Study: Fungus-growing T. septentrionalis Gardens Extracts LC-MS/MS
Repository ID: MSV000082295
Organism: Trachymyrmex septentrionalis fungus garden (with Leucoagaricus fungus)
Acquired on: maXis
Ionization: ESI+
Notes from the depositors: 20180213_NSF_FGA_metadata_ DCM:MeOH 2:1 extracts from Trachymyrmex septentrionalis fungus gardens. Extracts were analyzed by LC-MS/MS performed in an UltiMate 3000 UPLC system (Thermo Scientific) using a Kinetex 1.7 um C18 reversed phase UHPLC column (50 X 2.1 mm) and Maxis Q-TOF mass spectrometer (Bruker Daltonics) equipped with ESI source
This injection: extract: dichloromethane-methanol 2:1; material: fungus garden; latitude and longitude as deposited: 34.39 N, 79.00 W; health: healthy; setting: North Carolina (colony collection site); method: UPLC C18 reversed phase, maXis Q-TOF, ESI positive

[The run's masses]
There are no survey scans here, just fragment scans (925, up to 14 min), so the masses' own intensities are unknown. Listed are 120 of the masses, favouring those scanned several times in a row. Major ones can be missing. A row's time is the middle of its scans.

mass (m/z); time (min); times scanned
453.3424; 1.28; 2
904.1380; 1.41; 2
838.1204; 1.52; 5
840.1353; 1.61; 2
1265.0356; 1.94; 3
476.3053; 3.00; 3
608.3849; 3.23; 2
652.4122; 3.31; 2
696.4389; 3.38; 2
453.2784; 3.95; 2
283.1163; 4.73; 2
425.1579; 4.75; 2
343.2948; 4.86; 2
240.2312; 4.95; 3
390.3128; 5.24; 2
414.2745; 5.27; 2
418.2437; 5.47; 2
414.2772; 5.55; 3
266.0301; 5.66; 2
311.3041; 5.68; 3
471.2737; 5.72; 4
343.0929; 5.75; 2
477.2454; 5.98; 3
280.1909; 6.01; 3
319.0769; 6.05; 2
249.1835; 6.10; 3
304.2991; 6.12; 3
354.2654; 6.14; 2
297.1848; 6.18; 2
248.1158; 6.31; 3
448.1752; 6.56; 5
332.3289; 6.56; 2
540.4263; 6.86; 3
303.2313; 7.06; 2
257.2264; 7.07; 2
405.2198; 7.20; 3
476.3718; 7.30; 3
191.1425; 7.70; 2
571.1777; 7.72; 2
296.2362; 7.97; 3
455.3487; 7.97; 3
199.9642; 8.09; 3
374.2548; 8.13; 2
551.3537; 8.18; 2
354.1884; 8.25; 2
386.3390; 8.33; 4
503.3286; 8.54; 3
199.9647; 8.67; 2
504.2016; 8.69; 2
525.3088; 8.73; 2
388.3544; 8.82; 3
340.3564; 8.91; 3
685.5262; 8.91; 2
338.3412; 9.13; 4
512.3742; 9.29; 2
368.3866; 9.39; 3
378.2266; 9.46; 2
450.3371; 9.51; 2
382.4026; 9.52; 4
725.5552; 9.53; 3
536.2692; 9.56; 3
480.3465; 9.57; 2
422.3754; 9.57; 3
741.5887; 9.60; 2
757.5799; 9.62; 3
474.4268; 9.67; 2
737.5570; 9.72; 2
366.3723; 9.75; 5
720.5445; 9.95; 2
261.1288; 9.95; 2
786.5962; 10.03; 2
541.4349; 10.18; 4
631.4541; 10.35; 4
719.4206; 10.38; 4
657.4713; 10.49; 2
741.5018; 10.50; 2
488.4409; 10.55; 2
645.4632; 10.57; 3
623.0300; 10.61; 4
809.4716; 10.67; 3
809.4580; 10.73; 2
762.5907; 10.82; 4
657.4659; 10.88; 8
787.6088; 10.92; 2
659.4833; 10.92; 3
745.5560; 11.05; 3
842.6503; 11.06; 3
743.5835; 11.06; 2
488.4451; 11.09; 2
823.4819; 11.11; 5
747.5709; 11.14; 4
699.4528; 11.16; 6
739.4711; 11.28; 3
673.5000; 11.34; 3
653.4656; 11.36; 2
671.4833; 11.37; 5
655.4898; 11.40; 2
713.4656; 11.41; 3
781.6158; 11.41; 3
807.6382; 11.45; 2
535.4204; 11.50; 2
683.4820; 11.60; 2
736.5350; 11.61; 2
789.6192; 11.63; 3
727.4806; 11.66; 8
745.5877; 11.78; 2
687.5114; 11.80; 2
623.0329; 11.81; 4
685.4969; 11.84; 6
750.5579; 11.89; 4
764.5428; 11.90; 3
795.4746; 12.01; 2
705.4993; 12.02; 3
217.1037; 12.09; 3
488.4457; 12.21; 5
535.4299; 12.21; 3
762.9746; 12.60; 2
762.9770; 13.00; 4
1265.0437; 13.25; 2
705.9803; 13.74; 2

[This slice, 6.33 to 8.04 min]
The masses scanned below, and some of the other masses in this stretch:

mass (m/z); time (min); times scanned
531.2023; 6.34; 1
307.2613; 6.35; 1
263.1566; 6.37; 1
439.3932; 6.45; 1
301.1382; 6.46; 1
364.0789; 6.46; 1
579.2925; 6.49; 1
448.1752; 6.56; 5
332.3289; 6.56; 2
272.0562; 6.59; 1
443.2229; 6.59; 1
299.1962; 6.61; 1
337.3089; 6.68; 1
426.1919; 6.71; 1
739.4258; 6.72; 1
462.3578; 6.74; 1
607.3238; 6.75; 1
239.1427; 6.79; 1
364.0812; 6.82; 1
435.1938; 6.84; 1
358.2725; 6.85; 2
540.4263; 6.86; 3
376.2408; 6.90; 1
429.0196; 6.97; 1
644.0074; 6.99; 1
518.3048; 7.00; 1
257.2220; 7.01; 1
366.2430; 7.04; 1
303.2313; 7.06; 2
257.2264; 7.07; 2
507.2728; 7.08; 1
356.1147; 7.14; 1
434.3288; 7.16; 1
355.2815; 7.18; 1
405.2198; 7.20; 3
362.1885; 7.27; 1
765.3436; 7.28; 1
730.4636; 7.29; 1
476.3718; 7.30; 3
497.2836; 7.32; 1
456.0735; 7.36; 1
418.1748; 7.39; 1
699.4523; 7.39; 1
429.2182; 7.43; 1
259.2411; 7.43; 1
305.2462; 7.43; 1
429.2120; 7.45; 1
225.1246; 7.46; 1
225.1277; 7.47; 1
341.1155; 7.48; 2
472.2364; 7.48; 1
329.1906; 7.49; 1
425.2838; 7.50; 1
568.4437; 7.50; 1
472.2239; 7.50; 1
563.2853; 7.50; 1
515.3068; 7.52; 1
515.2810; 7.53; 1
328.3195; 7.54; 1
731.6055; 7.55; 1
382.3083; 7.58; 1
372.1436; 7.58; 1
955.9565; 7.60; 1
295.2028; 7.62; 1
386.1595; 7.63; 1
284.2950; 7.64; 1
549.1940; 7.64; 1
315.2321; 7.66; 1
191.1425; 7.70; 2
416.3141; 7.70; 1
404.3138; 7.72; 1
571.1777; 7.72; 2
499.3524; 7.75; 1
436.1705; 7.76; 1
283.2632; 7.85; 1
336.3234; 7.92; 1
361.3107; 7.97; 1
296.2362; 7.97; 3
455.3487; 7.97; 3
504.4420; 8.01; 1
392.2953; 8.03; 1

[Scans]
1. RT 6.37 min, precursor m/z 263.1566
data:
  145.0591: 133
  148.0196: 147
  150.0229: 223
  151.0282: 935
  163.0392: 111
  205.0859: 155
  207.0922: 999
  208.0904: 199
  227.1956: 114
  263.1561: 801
Tentative composition C15H23N2S+. This scan alone may not settle the call. Some main peaks are unassigned, so the spectrum may be mixed.

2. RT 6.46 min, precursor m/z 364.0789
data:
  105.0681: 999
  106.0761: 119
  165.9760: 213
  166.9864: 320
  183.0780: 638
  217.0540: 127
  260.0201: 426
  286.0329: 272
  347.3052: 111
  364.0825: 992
Mass differences fit C6H6 to 286.0329. Tentative formulas, best first: C18H15NNaO6+ 0.14. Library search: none.

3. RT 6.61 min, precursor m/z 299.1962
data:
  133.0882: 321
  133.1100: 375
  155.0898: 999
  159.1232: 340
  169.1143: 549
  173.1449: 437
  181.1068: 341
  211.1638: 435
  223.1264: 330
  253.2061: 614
No formula scored well. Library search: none.

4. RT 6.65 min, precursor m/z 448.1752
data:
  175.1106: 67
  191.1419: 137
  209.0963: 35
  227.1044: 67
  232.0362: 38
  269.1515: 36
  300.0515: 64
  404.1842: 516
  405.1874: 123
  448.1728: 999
Mass differences fit CO2 to 404.1842. Tentative formulas, best first: C18H30N3O8S+ 0.08. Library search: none.

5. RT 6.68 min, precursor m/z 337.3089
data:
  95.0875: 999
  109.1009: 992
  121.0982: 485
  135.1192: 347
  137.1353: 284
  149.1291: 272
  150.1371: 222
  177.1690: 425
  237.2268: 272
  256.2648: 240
The ion is C22H41O2+. Some main peaks are unassigned, so the spectrum may be mixed.

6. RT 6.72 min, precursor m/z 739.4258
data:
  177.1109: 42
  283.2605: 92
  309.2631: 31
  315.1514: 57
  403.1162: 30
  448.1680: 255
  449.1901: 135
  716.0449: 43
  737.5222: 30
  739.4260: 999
C42H53F2N8O2+ fits the precursor's mass; [M+H]+ of C42H52F2N8O2. Structure not assigned.
Annotated peaks: 739.4260 C42H53F2N8O2+ (precursor); 283.2605 C14H31N6+

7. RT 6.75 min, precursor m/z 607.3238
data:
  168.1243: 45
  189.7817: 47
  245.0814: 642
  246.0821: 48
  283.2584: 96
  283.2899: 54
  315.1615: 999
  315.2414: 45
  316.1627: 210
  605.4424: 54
The ion is C34H48NaO8+. Likely class: Benzene and substituted derivatives.
Annotated peaks: 315.1615 C19H23O4+; 245.0814 C14H13O4+

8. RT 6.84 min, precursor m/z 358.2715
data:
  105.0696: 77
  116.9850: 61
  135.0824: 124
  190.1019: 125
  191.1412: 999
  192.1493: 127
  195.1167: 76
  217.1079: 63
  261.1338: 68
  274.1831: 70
Tentative composition C23H36NO2+. This scan alone may not settle the call.

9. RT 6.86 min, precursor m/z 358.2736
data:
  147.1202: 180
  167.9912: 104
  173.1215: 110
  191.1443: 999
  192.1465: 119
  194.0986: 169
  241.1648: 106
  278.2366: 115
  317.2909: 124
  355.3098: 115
Tentative composition C23H36NO2+. Some main peaks are unassigned, so the spectrum may be mixed.

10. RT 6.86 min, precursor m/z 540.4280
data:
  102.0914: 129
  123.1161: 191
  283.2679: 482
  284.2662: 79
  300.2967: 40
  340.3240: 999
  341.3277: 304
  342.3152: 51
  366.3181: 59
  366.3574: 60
Likely formula C31H57NO6 ([M+H]+, ion C31H58NO6+).
Candidates for C31H57NO6 [M+H]+, with the chance of each: CCCCCCCCCCCCCCCC(=O)OCCN1C(C)(C)CC(OC(=O)CCC(=O)O)CC1(C)C (in silico), p=0.23; not listed, p=0.77
Annotated peaks: 340.3240 C21H42NO2+; 123.1161 C9H15+; 102.0914 C5H12NO+

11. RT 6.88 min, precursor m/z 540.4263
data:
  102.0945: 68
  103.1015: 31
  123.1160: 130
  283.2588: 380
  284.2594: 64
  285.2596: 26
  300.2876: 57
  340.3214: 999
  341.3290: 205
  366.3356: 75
Likely formula C31H57NO6 ([M+H]+, ion C31H58NO6+). Likely class: Fatty Acyls.
Candidates for C31H57NO6 [M+H]+, with the chance of each: CCCCCCCCCCCCCCCC(=O)OCCN1C(C)(C)CC(OC(=O)CCC(=O)O)CC1(C)C (in silico), p=0.23; not listed, p=0.77
Annotated peaks: 366.3356 C23H44NO2+; 340.3214 C21H42NO2+; 300.2876 C18H38NO2+; 123.1160 C9H15+

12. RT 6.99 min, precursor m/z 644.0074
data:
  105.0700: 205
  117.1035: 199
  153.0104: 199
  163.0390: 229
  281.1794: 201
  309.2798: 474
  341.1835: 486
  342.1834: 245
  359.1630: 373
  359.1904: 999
By mass alone: 117.1035 C5H13N2O+, 105.0700 C8H9+. No formula scored well. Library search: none.

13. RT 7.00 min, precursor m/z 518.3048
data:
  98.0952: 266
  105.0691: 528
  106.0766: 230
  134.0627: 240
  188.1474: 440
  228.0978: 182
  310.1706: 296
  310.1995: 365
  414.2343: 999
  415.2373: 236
Tentative formulas, best first: C28H44N3O4S+ 0.09. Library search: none.

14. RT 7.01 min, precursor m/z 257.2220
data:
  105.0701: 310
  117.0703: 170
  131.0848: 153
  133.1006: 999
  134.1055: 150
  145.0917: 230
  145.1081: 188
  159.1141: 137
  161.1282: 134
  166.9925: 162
Tentative formulas, best first: C14H29N2O2+ 0.33. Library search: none.

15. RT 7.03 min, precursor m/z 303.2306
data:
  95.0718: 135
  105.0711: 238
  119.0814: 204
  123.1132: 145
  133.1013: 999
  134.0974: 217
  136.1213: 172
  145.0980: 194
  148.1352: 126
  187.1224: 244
The ion is C20H31O2+. Some main peaks are unassigned, so the spectrum may be mixed.

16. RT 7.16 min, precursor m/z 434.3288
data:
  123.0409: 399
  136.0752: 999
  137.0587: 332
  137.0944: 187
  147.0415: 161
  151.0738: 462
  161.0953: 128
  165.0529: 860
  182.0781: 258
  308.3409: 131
[M+H]+ of C26H43NO4; a weak lead is 2-(heptadecanoylamino)-3-(4-hydroxyphenyl)propanoic acid, CCCCCCCCCCCCCCCCC(=O)NC(Cc1ccc(O)cc1)C(=O)O or something close to it. Some main peaks are unassigned, so the spectrum may be mixed.

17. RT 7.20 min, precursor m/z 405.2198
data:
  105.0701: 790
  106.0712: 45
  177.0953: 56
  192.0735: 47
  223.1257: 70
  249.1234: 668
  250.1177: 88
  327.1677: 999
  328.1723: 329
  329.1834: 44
Tentative composition C30H29O+. This scan alone may not settle the call. Some main peaks are unassigned, so the spectrum may be mixed.

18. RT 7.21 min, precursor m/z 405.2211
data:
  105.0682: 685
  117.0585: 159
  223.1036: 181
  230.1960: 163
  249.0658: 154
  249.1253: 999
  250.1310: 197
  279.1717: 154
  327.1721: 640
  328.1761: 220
Tentative composition C30H29O+. This scan alone may not settle the call. Some main peaks are unassigned, so the spectrum may be mixed.

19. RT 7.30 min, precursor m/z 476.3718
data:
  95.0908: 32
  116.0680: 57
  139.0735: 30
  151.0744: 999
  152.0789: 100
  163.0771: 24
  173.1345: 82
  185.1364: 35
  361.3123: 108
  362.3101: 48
Tentative composition C29H50NO4+.
Annotated peaks: 361.3123 C24H41O2+; 151.0744 C9H11O2+

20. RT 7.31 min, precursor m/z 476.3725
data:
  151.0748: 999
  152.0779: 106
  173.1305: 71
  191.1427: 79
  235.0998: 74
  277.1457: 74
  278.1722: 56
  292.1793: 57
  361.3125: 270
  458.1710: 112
Tentative composition C29H50NO4+.
Annotated peaks: 361.3125 C24H41O2+; 277.1457 C16H21O4+; 191.1427 C13H19O+; 151.0748 C9H11O2+

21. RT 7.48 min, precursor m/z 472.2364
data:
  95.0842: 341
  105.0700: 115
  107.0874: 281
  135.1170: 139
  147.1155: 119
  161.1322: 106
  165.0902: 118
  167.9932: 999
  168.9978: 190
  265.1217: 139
By mass alone: 161.1322 C12H17+, 135.1170 C10H15+, 105.0700 C8H9+. No formula scored well. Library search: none.

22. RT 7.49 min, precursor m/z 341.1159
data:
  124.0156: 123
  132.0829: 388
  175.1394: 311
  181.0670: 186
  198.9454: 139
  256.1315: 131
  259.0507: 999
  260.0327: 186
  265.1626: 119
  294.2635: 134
Tentative composition C19H21N2S2+. This scan alone may not settle the call.

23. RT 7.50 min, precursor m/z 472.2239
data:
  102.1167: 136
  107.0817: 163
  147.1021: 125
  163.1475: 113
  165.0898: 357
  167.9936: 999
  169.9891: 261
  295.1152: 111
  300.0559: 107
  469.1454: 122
No formula scored well. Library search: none.

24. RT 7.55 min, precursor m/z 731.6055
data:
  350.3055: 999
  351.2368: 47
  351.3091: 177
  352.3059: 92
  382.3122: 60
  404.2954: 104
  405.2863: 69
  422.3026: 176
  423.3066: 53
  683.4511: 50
Tentative composition C41H84N2O6P+.
Annotated peaks: 422.3026 C21H45NO5P+; 405.2863 C20H42N2O4P+; 404.2954 C21H43NO4P+; 382.3122 C26H40NO+; 350.3055 C22H40NO2+

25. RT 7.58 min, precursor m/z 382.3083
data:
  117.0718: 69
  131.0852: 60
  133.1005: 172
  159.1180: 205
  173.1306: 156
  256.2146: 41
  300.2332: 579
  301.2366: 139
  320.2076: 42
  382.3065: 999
By mass alone: 159.1180 C12H15+, 131.0852 C10H11+. No formula scored well. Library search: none.

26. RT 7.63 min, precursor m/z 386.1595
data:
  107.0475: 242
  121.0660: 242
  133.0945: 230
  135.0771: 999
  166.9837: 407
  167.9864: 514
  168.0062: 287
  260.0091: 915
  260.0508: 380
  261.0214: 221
Tentative composition C21H24NO6+. Some main peaks are unassigned, so the spectrum may be mixed.

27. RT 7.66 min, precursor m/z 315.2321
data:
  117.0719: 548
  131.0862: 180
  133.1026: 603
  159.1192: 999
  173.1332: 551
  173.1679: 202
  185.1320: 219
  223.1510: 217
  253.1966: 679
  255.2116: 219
Likely formula C21H30O2 ([M+H]+, ion C21H31O2+). Some main peaks are unassigned, so the spectrum may be mixed.

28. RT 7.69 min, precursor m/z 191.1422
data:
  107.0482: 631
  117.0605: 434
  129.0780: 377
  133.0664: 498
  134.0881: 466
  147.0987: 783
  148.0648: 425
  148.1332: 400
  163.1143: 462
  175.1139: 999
No formula scored well. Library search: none.

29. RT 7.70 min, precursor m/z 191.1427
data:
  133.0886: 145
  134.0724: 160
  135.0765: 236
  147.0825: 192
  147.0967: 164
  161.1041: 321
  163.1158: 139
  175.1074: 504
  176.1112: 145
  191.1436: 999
Tentative composition C13H19O+. Some main peaks are unassigned, so the spectrum may be mixed.

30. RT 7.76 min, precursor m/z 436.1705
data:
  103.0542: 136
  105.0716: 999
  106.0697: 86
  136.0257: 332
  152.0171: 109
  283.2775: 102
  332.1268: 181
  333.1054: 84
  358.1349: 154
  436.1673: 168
By mass alone: 103.0542 C8H7+. No formula scored well. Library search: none.

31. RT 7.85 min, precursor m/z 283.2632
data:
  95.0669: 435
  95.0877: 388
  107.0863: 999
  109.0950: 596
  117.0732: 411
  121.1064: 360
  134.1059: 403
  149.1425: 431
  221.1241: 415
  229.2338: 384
The ion is C18H35O2+. Some main peaks are unassigned, so the spectrum may be mixed.

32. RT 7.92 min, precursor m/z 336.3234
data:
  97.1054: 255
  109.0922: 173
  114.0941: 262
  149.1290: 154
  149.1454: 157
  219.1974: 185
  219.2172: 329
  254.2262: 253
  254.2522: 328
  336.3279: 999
No formula scored well. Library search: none.

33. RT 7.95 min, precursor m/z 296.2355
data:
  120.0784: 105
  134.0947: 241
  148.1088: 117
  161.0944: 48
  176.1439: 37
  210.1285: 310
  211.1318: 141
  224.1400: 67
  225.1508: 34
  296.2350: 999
Tentative composition C21H30N+. This scan alone may not settle the call.

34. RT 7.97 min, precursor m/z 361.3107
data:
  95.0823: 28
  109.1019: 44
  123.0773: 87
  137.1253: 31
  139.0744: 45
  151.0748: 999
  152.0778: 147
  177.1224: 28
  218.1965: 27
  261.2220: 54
Tentative formulas, best first: C24H41O2+ 0.53. If C24H41O2+: peaks explained: 261.2220 C18H29O+, 151.0748 C9H11O2+, 139.0744 C8H11O2+, 109.1019 C8H13+. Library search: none.

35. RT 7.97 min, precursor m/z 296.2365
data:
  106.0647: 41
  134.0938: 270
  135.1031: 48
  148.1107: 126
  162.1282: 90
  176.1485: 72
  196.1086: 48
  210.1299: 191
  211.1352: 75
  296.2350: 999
Tentative composition C21H30N+. This scan alone may not settle the call.

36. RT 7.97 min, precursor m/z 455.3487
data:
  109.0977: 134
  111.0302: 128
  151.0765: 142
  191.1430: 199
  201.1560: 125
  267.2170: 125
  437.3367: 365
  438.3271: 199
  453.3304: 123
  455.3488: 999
Mass differences fit H2O to 437.3367. No formula scored well. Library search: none.

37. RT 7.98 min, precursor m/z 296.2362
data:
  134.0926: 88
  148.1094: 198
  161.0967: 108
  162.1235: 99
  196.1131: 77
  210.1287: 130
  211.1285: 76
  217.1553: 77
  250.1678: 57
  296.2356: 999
The ion is C21H30N+. This scan alone may not settle the call.

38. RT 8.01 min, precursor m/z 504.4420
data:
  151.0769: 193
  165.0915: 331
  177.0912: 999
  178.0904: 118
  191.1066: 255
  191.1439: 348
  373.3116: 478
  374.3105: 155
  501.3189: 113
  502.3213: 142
Tentative composition C32H58NO3+.
Annotated peaks: 373.3116 C25H41O2+; 191.1439 C13H19O+; 191.1066 C12H15O2+; 177.0912 C11H13O2+; 165.0915 C10H13O2+

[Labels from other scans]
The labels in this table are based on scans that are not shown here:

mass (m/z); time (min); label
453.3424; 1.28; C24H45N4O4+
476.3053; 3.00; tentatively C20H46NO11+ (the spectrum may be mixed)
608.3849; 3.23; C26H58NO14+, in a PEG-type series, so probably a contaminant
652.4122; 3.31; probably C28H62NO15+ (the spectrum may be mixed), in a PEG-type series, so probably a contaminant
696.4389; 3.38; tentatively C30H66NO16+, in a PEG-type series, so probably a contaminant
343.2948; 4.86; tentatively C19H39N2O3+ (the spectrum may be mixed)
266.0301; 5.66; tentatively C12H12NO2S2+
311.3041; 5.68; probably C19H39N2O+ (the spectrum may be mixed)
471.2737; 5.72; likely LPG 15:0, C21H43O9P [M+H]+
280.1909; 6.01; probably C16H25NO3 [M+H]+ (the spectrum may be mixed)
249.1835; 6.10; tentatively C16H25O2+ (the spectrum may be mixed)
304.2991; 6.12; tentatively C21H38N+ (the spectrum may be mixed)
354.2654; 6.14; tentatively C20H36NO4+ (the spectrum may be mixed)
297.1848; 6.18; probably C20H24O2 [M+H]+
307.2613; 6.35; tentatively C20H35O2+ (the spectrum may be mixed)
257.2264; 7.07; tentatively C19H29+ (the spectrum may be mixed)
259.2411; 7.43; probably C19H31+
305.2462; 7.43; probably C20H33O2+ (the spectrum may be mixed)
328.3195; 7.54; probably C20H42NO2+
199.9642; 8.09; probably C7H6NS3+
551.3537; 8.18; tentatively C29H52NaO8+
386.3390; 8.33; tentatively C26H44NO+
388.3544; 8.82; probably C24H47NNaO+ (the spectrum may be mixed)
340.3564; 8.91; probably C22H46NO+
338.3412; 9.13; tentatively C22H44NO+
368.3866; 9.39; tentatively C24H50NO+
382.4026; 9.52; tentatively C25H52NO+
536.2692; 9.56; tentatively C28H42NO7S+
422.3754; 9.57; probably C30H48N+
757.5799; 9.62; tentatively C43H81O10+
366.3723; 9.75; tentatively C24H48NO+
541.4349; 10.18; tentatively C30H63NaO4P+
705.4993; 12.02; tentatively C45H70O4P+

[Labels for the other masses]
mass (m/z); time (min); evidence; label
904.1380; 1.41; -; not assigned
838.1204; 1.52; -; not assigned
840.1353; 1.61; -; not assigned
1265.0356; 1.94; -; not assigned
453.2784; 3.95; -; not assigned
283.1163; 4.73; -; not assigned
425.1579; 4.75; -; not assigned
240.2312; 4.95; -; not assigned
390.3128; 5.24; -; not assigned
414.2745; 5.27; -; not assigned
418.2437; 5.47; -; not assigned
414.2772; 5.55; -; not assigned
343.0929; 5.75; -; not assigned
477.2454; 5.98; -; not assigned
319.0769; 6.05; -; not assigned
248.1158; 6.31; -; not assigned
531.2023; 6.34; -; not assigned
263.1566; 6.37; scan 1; tentatively C15H23N2S+ (the spectrum may be mixed)
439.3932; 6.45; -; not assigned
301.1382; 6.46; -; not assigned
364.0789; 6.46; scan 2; not assigned
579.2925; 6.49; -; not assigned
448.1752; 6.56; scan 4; not assigned
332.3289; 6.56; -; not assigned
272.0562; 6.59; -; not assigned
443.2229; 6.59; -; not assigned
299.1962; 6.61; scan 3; not assigned
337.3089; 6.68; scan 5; probably C22H41O2+ (the spectrum may be mixed)
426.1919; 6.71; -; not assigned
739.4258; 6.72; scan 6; probably C42H52F2N8O2 [M+H]+
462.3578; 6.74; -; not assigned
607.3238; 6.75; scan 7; C34H48NaO8+
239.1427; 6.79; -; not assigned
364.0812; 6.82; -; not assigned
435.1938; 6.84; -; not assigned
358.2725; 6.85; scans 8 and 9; tentatively C23H36NO2+
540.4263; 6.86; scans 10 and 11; probably C31H57NO6 [M+H]+
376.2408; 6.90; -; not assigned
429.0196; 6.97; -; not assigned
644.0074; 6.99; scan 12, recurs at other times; not assigned (perhaps background, or a peak's tail)
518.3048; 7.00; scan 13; not assigned
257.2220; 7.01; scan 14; not assigned
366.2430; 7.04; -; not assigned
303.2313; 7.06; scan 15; probably C20H31O2+ (the spectrum may be mixed)
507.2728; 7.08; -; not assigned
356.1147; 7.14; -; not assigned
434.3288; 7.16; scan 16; tentatively 2-(heptadecanoylamino)-3-(4-hydroxyphenyl)propanoic acid or an isomer, C26H43NO4 [M+H]+ (the spectrum may be mixed)
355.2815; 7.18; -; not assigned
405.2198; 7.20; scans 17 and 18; tentatively C30H29O+ (the spectrum may be mixed)
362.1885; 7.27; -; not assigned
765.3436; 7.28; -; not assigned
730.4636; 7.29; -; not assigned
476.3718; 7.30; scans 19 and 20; tentatively C29H50NO4+
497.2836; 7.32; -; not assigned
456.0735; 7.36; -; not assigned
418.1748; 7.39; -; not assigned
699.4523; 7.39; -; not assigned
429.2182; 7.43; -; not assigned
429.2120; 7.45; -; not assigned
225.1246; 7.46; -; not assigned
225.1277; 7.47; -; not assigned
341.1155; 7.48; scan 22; tentatively C19H21N2S2+
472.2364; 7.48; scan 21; not assigned
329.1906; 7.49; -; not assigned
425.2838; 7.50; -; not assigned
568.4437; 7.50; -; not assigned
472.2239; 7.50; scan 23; not assigned
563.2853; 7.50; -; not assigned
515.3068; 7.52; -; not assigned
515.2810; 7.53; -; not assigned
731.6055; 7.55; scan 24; tentatively C41H84N2O6P+
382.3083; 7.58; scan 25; not assigned
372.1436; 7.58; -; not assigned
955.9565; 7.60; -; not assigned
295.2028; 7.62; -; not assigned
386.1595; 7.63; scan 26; tentatively C21H24NO6+ (the spectrum may be mixed)
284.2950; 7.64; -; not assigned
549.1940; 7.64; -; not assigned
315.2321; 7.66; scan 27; probably C21H30O2 [M+H]+ (the spectrum may be mixed)
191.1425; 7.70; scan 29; tentatively C13H19O+ (the spectrum may be mixed)
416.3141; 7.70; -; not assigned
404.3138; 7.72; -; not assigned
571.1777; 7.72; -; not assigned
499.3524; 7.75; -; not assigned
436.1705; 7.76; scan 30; not assigned
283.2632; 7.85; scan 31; probably C18H35O2+ (the spectrum may be mixed)
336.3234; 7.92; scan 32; not assigned
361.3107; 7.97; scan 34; not assigned
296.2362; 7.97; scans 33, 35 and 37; tentatively C21H30N+
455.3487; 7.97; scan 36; not assigned
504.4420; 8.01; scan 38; tentatively C32H58NO3+
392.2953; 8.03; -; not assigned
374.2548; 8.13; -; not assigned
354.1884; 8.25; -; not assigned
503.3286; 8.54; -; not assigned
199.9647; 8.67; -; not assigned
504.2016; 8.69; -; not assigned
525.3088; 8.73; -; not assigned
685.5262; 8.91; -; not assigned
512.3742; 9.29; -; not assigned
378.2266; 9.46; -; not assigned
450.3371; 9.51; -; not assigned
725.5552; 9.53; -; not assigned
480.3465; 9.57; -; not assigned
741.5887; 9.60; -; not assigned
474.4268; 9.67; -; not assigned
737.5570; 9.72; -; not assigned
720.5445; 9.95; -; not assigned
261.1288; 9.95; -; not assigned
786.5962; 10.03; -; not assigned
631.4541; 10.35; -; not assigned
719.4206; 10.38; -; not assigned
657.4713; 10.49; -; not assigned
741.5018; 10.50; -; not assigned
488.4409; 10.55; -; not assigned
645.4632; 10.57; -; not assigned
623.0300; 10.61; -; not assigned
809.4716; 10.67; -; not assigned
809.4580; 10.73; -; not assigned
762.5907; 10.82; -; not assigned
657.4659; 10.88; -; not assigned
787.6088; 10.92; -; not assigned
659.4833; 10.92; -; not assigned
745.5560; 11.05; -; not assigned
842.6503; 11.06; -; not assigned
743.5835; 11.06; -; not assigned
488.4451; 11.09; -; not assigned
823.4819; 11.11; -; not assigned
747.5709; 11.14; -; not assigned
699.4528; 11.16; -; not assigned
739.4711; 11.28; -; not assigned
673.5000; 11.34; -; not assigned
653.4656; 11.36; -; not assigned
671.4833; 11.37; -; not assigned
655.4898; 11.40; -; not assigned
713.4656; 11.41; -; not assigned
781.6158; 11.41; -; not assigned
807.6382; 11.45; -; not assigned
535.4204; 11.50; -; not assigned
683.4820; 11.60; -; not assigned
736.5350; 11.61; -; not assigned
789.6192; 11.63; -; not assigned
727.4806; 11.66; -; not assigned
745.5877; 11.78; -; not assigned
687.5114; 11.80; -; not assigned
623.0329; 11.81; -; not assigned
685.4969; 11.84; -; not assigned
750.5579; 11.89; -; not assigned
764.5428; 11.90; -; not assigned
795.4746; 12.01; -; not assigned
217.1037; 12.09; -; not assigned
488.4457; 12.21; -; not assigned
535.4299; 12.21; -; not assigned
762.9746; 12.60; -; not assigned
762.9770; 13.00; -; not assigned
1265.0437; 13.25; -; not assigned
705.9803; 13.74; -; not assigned